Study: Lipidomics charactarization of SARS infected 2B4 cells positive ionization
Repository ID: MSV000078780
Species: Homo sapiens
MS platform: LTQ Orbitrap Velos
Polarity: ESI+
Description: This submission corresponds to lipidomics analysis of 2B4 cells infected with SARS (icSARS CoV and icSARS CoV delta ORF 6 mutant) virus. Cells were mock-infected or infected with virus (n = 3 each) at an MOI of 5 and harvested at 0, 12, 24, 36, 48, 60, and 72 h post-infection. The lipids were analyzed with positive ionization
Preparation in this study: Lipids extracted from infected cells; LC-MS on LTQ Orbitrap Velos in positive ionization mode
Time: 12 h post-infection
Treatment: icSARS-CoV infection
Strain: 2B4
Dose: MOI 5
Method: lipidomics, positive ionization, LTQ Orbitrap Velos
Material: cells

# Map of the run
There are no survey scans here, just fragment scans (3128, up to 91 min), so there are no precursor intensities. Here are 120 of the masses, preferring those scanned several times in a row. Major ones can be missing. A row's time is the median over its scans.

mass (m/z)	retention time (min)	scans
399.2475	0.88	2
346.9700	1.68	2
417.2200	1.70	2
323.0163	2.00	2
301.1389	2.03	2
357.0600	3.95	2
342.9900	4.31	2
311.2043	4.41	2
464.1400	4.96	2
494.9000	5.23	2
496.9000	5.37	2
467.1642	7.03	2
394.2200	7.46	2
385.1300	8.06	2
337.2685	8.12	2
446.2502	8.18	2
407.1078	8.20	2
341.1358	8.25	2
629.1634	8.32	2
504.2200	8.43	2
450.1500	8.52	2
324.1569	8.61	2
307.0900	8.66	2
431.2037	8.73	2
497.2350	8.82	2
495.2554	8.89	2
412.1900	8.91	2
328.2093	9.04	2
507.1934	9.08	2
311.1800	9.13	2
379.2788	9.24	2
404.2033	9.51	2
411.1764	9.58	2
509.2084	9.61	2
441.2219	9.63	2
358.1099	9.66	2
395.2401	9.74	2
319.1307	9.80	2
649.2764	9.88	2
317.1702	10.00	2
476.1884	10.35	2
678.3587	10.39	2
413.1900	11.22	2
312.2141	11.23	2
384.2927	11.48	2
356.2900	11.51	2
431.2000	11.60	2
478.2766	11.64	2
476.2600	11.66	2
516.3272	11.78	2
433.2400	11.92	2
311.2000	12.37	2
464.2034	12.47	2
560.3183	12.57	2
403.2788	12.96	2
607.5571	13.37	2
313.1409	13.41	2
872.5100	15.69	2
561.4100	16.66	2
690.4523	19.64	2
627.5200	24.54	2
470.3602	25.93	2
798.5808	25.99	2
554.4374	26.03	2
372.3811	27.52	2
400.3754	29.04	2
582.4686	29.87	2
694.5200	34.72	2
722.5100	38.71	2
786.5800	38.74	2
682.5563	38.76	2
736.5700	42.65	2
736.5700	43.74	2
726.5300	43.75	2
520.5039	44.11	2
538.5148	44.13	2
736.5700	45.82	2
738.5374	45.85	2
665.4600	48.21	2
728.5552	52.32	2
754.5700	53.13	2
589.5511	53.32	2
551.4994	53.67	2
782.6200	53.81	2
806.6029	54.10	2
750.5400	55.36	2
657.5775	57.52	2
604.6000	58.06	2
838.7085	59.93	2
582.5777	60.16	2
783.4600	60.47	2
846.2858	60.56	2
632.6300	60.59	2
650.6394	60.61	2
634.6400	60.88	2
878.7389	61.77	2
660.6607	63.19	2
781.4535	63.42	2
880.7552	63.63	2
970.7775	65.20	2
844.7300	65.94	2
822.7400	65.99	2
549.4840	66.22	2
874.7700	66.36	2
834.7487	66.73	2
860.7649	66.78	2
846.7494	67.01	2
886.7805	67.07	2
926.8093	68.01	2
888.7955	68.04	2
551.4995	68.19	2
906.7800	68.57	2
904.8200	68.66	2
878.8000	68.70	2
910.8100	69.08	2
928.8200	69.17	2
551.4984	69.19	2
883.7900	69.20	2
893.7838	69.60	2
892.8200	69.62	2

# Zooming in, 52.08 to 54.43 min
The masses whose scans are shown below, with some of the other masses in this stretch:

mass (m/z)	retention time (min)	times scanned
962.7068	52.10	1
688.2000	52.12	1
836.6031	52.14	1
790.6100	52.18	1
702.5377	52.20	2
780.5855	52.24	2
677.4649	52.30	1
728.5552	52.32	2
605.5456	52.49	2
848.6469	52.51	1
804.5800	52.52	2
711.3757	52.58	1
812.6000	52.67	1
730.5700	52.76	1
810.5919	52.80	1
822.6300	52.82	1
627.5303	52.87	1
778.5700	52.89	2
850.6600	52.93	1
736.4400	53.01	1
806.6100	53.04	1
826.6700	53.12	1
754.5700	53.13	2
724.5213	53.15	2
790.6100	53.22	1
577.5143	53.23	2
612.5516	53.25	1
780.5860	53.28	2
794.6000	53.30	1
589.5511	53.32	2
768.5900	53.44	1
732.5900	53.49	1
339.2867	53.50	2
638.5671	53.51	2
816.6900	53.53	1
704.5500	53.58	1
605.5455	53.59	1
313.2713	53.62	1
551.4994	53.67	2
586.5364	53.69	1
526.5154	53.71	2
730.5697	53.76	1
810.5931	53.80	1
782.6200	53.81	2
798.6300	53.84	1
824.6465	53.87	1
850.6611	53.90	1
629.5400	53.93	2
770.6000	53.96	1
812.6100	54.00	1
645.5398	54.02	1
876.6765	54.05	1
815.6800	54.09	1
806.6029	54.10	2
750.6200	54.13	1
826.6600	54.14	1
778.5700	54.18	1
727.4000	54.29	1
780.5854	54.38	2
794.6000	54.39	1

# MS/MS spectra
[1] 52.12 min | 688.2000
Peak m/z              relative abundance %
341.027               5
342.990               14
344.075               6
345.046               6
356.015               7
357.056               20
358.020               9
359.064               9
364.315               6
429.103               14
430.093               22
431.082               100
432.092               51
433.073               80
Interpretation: Formula candidates: C33H38NO13S+ 0.29.

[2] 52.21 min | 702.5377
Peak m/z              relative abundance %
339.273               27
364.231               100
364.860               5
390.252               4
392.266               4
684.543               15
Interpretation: The ion is C39H77NO7P+. This scan alone may not settle the call.

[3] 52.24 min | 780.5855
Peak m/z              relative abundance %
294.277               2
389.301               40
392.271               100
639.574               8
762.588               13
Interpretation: Tentative composition C45H83NO7P+. This scan alone may not settle the call.

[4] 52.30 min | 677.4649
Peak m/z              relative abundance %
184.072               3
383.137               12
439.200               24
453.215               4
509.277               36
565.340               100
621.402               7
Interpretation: Tentative composition C43H66O4P+. Confidence 0.52.
Peak assignments:
383.137 = C22H24O4P+
439.200 = C26H32O4P+
509.277 = C31H42O4P+
565.340 = C35H50O4P+
621.402 = C39H58O4P+ loss of C4H8

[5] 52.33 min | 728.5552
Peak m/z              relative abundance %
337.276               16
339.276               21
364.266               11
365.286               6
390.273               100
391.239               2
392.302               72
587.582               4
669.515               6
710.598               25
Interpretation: Tentative composition C41H79NO7P+. Confidence 0.89.
Peak assignments:
390.273 = C20H41NO4P+
669.515 = C39H74O6P+ loss of C2H5NO

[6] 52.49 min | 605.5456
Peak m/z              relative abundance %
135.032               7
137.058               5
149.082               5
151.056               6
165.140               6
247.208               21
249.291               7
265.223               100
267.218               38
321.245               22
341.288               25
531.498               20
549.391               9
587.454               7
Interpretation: The ion is C39H73O4+. This scan alone may not settle the call.

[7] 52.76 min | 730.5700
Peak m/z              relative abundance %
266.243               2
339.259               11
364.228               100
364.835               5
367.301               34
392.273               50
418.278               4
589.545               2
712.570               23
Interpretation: Tentative composition C41H81NO7P+. This scan alone may not settle the call.

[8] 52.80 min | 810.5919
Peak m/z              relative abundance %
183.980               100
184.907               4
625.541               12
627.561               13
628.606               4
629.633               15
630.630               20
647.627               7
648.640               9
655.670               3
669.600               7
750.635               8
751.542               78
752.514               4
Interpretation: Tentative composition C46H85NO8P+. This scan alone may not settle the call.

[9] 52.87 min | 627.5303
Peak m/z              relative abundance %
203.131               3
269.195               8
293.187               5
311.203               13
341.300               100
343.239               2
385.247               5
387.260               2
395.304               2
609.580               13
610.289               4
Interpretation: The ion is C41H71O4+. This scan alone may not settle the call. Some main peaks are unassigned, so the spectrum may be mixed.

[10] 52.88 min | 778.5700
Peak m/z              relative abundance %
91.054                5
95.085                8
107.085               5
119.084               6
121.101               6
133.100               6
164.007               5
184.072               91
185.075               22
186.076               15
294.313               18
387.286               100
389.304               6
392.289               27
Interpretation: The ion is C45H81NO7P+. This scan alone may not settle the call. Confidence 0.92.
Peak assignments:
91.054 = C7H7+
95.085 = C7H11+
107.085 = C8H11+
119.084 = C9H11+
121.101 = C9H13+
133.100 = C10H13+
184.072 = C5H15NO4P+
294.313 = C20H40N+
387.286 = C25H39O3+
389.304 = C25H41O3+
392.289 = C20H43NO4P+

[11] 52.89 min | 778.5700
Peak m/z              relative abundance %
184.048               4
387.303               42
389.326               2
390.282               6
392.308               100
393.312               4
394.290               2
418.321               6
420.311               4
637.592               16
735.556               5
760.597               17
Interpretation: The ion is C45H81NO7P+. This scan alone may not settle the call.

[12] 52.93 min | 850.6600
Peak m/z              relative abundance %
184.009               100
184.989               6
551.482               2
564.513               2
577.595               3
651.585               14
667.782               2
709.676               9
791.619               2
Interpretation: Tentative composition C50H93NO7P+. This scan alone may not settle the call. Some main peaks are unassigned, so the spectrum may be mixed.

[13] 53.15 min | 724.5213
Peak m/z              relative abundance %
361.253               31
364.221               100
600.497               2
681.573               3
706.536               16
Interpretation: The ion is C41H75NO7P+. Confidence 0.98. Likely class: Glycerophospholipids. This scan alone may not settle the call.
Peak assignments:
364.221 = C17H35NO5P+

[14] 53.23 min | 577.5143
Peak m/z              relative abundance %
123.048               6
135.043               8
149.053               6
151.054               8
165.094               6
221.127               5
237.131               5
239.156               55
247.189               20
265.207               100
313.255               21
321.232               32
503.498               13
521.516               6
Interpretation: Tentative composition C37H69O4+. This scan alone may not settle the call.

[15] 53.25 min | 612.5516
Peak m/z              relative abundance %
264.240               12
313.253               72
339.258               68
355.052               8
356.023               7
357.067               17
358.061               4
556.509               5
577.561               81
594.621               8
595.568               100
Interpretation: The ion is C37H74NO5+. This scan alone may not settle the call. Some main peaks are unassigned, so the spectrum may be mixed.

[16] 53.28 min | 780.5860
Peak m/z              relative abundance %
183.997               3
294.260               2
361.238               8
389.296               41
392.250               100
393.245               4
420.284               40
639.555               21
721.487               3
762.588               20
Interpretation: The ion is C45H83NO7P+. This scan alone may not settle the call.

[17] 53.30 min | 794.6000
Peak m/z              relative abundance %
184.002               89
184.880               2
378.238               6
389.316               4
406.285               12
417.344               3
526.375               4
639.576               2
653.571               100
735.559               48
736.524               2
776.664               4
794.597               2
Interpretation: Tentative composition C46H85NO7P+. Confidence 0.70. Likely class: Glycerophospholipids.
Peak assignments:
378.238 = C18H37NO5P+
653.571 = C43H75NO3+•
794.597 = C46H85NO7P+ (precursor)

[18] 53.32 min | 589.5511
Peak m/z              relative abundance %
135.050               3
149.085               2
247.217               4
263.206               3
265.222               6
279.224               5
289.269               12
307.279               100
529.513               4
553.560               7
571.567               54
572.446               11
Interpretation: The ion is C39H73O3+. This scan alone may not settle the call. Some main peaks are unassigned, so the spectrum may be mixed.

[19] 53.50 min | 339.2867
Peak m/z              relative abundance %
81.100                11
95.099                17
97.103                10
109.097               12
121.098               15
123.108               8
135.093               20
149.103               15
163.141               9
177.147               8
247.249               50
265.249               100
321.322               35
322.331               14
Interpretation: Tentative composition C21H39O3+. Possibly formed in the source. Some main peaks are unassigned, so the spectrum may be mixed.

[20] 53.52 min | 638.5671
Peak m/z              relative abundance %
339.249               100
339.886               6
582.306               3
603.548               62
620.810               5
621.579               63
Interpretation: Tentative composition C39H76NO5+. This scan alone may not settle the call. Some main peaks are unassigned, so the spectrum may be mixed.

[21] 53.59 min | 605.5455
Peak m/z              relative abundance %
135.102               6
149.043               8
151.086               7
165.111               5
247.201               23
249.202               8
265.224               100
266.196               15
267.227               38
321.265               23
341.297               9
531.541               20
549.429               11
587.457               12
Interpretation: Tentative composition C39H73O4+. This scan alone may not settle the call.

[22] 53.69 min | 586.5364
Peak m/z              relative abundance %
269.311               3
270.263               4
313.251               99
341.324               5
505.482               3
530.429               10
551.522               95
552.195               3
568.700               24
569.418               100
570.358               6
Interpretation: Tentative composition C35H72NO5+. Confidence 0.77.
Peak assignments:
313.251 = C22H33O+

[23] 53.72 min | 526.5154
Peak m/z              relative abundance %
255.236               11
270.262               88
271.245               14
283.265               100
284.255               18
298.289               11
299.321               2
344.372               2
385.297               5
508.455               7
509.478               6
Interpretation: Tentative composition C33H68NO3+. This scan alone may not settle the call.

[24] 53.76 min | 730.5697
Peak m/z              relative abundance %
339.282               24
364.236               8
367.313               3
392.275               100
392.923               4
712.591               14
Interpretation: The ion is C41H81NO7P+. This scan alone may not settle the call.

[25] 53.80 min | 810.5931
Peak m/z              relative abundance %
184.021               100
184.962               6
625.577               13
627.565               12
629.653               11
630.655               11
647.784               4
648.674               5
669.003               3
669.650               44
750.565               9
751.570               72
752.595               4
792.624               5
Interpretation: Tentative composition C46H85NO8P+. This scan alone may not settle the call.

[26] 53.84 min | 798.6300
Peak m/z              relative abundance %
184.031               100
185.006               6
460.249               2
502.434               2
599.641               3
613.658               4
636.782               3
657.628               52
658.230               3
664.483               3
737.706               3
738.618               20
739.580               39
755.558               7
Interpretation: Tentative composition C46H89NO7P+.
Peak assignments:
657.628 = C41H86O3P+
739.580 = C43H82NO6P+•

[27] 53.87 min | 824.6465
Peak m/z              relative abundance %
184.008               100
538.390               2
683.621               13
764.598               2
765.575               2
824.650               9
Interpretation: Tentative composition C48H91NO7P+.

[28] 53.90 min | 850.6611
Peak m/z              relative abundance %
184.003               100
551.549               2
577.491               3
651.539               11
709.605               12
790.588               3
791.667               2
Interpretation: Tentative composition C50H93NO7P+. This scan alone may not settle the call.

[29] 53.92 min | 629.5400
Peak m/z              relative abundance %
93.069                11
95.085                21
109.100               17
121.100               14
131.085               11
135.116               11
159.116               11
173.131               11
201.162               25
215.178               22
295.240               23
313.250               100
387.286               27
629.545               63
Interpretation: Formula candidates: C36H73N2O6+ 0.18. Low-mass fragments fit 173.131 C13H17+, 159.116 C12H15+, 135.116 C10H15+, 131.085 C10H11+, 121.100 C9H13+, 109.100 C8H13+, 95.085 C7H11+, 93.069 C7H9+.

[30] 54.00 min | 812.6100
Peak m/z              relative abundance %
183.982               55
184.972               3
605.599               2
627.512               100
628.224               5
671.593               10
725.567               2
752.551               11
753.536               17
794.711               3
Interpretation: Tentative composition C46H87NO8P+. This scan alone may not settle the call.

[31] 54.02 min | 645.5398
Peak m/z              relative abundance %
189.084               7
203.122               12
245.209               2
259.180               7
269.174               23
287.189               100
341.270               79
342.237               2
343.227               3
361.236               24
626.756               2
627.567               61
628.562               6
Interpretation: The ion is C41H73O5+. This scan alone may not settle the call. Some main peaks are unassigned, so the spectrum may be mixed.

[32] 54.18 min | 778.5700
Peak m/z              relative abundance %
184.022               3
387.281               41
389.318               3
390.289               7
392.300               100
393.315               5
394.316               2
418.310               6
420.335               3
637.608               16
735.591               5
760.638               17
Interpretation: Tentative composition C45H81NO7P+.

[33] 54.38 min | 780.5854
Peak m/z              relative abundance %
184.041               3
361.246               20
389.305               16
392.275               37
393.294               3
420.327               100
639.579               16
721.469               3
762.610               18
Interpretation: The ion is C45H83NO7P+. This scan alone may not settle the call.

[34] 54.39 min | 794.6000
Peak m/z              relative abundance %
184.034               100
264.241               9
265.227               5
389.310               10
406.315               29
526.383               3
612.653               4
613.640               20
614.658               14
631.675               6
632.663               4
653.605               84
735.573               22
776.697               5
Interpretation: Tentative composition C46H85NO7P+. This scan alone may not settle the call.

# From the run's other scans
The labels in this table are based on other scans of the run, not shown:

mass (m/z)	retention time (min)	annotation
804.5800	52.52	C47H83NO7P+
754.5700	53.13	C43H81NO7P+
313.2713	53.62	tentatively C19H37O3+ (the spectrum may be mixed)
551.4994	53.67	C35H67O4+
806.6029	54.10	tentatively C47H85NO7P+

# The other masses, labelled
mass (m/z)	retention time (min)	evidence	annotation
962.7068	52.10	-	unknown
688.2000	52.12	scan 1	unknown
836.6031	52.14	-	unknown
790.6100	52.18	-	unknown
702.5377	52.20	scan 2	probably C39H77NO7P+
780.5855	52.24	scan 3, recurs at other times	tentatively C45H83NO7P+ (perhaps background, or a peak's tail)
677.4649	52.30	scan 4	tentatively C43H66O4P+
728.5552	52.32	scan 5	tentatively C41H79NO7P+
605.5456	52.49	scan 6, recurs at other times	probably C39H73O4+ (perhaps background, or a peak's tail)
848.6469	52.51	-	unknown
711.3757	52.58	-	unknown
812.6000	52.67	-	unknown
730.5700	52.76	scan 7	tentatively C41H81NO7P+
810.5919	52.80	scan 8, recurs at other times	tentatively C46H85NO8P+ (perhaps background, or a peak's tail)
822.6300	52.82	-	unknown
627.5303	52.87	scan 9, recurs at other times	probably C41H71O4+ (the spectrum may be mixed) (perhaps background, or a peak's tail)
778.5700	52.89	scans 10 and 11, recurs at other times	probably C45H81NO7P+ (perhaps background, or a peak's tail)
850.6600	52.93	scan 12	tentatively C50H93NO7P+ (the spectrum may be mixed)
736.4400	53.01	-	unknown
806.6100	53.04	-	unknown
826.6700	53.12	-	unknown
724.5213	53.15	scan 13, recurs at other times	probably C41H75NO7P+ (perhaps background, or a peak's tail)
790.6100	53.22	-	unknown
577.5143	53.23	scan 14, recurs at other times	tentatively C37H69O4+ (perhaps background, or a peak's tail)
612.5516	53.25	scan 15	probably C37H74NO5+ (the spectrum may be mixed)
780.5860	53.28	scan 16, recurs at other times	probably C45H83NO7P+ (perhaps background, or a peak's tail)
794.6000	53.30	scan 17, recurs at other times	tentatively C46H85NO7P+ (perhaps background, or a peak's tail)
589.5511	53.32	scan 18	probably C39H73O3+ (the spectrum may be mixed)
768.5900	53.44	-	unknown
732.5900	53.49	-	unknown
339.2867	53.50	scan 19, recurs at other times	tentatively C21H39O3+ (the spectrum may be mixed) (perhaps background, or a peak's tail)
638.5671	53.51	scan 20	tentatively C39H76NO5+ (the spectrum may be mixed)
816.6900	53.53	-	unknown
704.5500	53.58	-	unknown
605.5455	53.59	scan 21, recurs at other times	tentatively C39H73O4+ (perhaps background, or a peak's tail)
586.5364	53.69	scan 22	tentatively C35H72NO5+
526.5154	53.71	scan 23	tentatively C33H68NO3+
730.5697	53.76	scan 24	probably C41H81NO7P+
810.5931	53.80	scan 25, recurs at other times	tentatively C46H85NO8P+ (perhaps background, or a peak's tail)
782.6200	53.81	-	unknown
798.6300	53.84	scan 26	tentatively C46H89NO7P+
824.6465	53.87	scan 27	tentatively C48H91NO7P+
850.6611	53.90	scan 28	tentatively C50H93NO7P+
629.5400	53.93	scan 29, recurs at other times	unknown (perhaps background, or a peak's tail)
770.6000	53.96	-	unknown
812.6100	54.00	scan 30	tentatively C46H87NO8P+
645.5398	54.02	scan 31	probably C41H73O5+ (the spectrum may be mixed)
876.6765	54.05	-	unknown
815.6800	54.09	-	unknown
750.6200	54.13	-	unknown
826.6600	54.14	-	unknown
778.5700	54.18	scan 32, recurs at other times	tentatively C45H81NO7P+ (perhaps background, or a peak's tail)
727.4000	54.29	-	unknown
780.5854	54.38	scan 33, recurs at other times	probably C45H83NO7P+ (perhaps background, or a peak's tail)
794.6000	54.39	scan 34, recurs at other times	tentatively C46H85NO7P+ (perhaps background, or a peak's tail)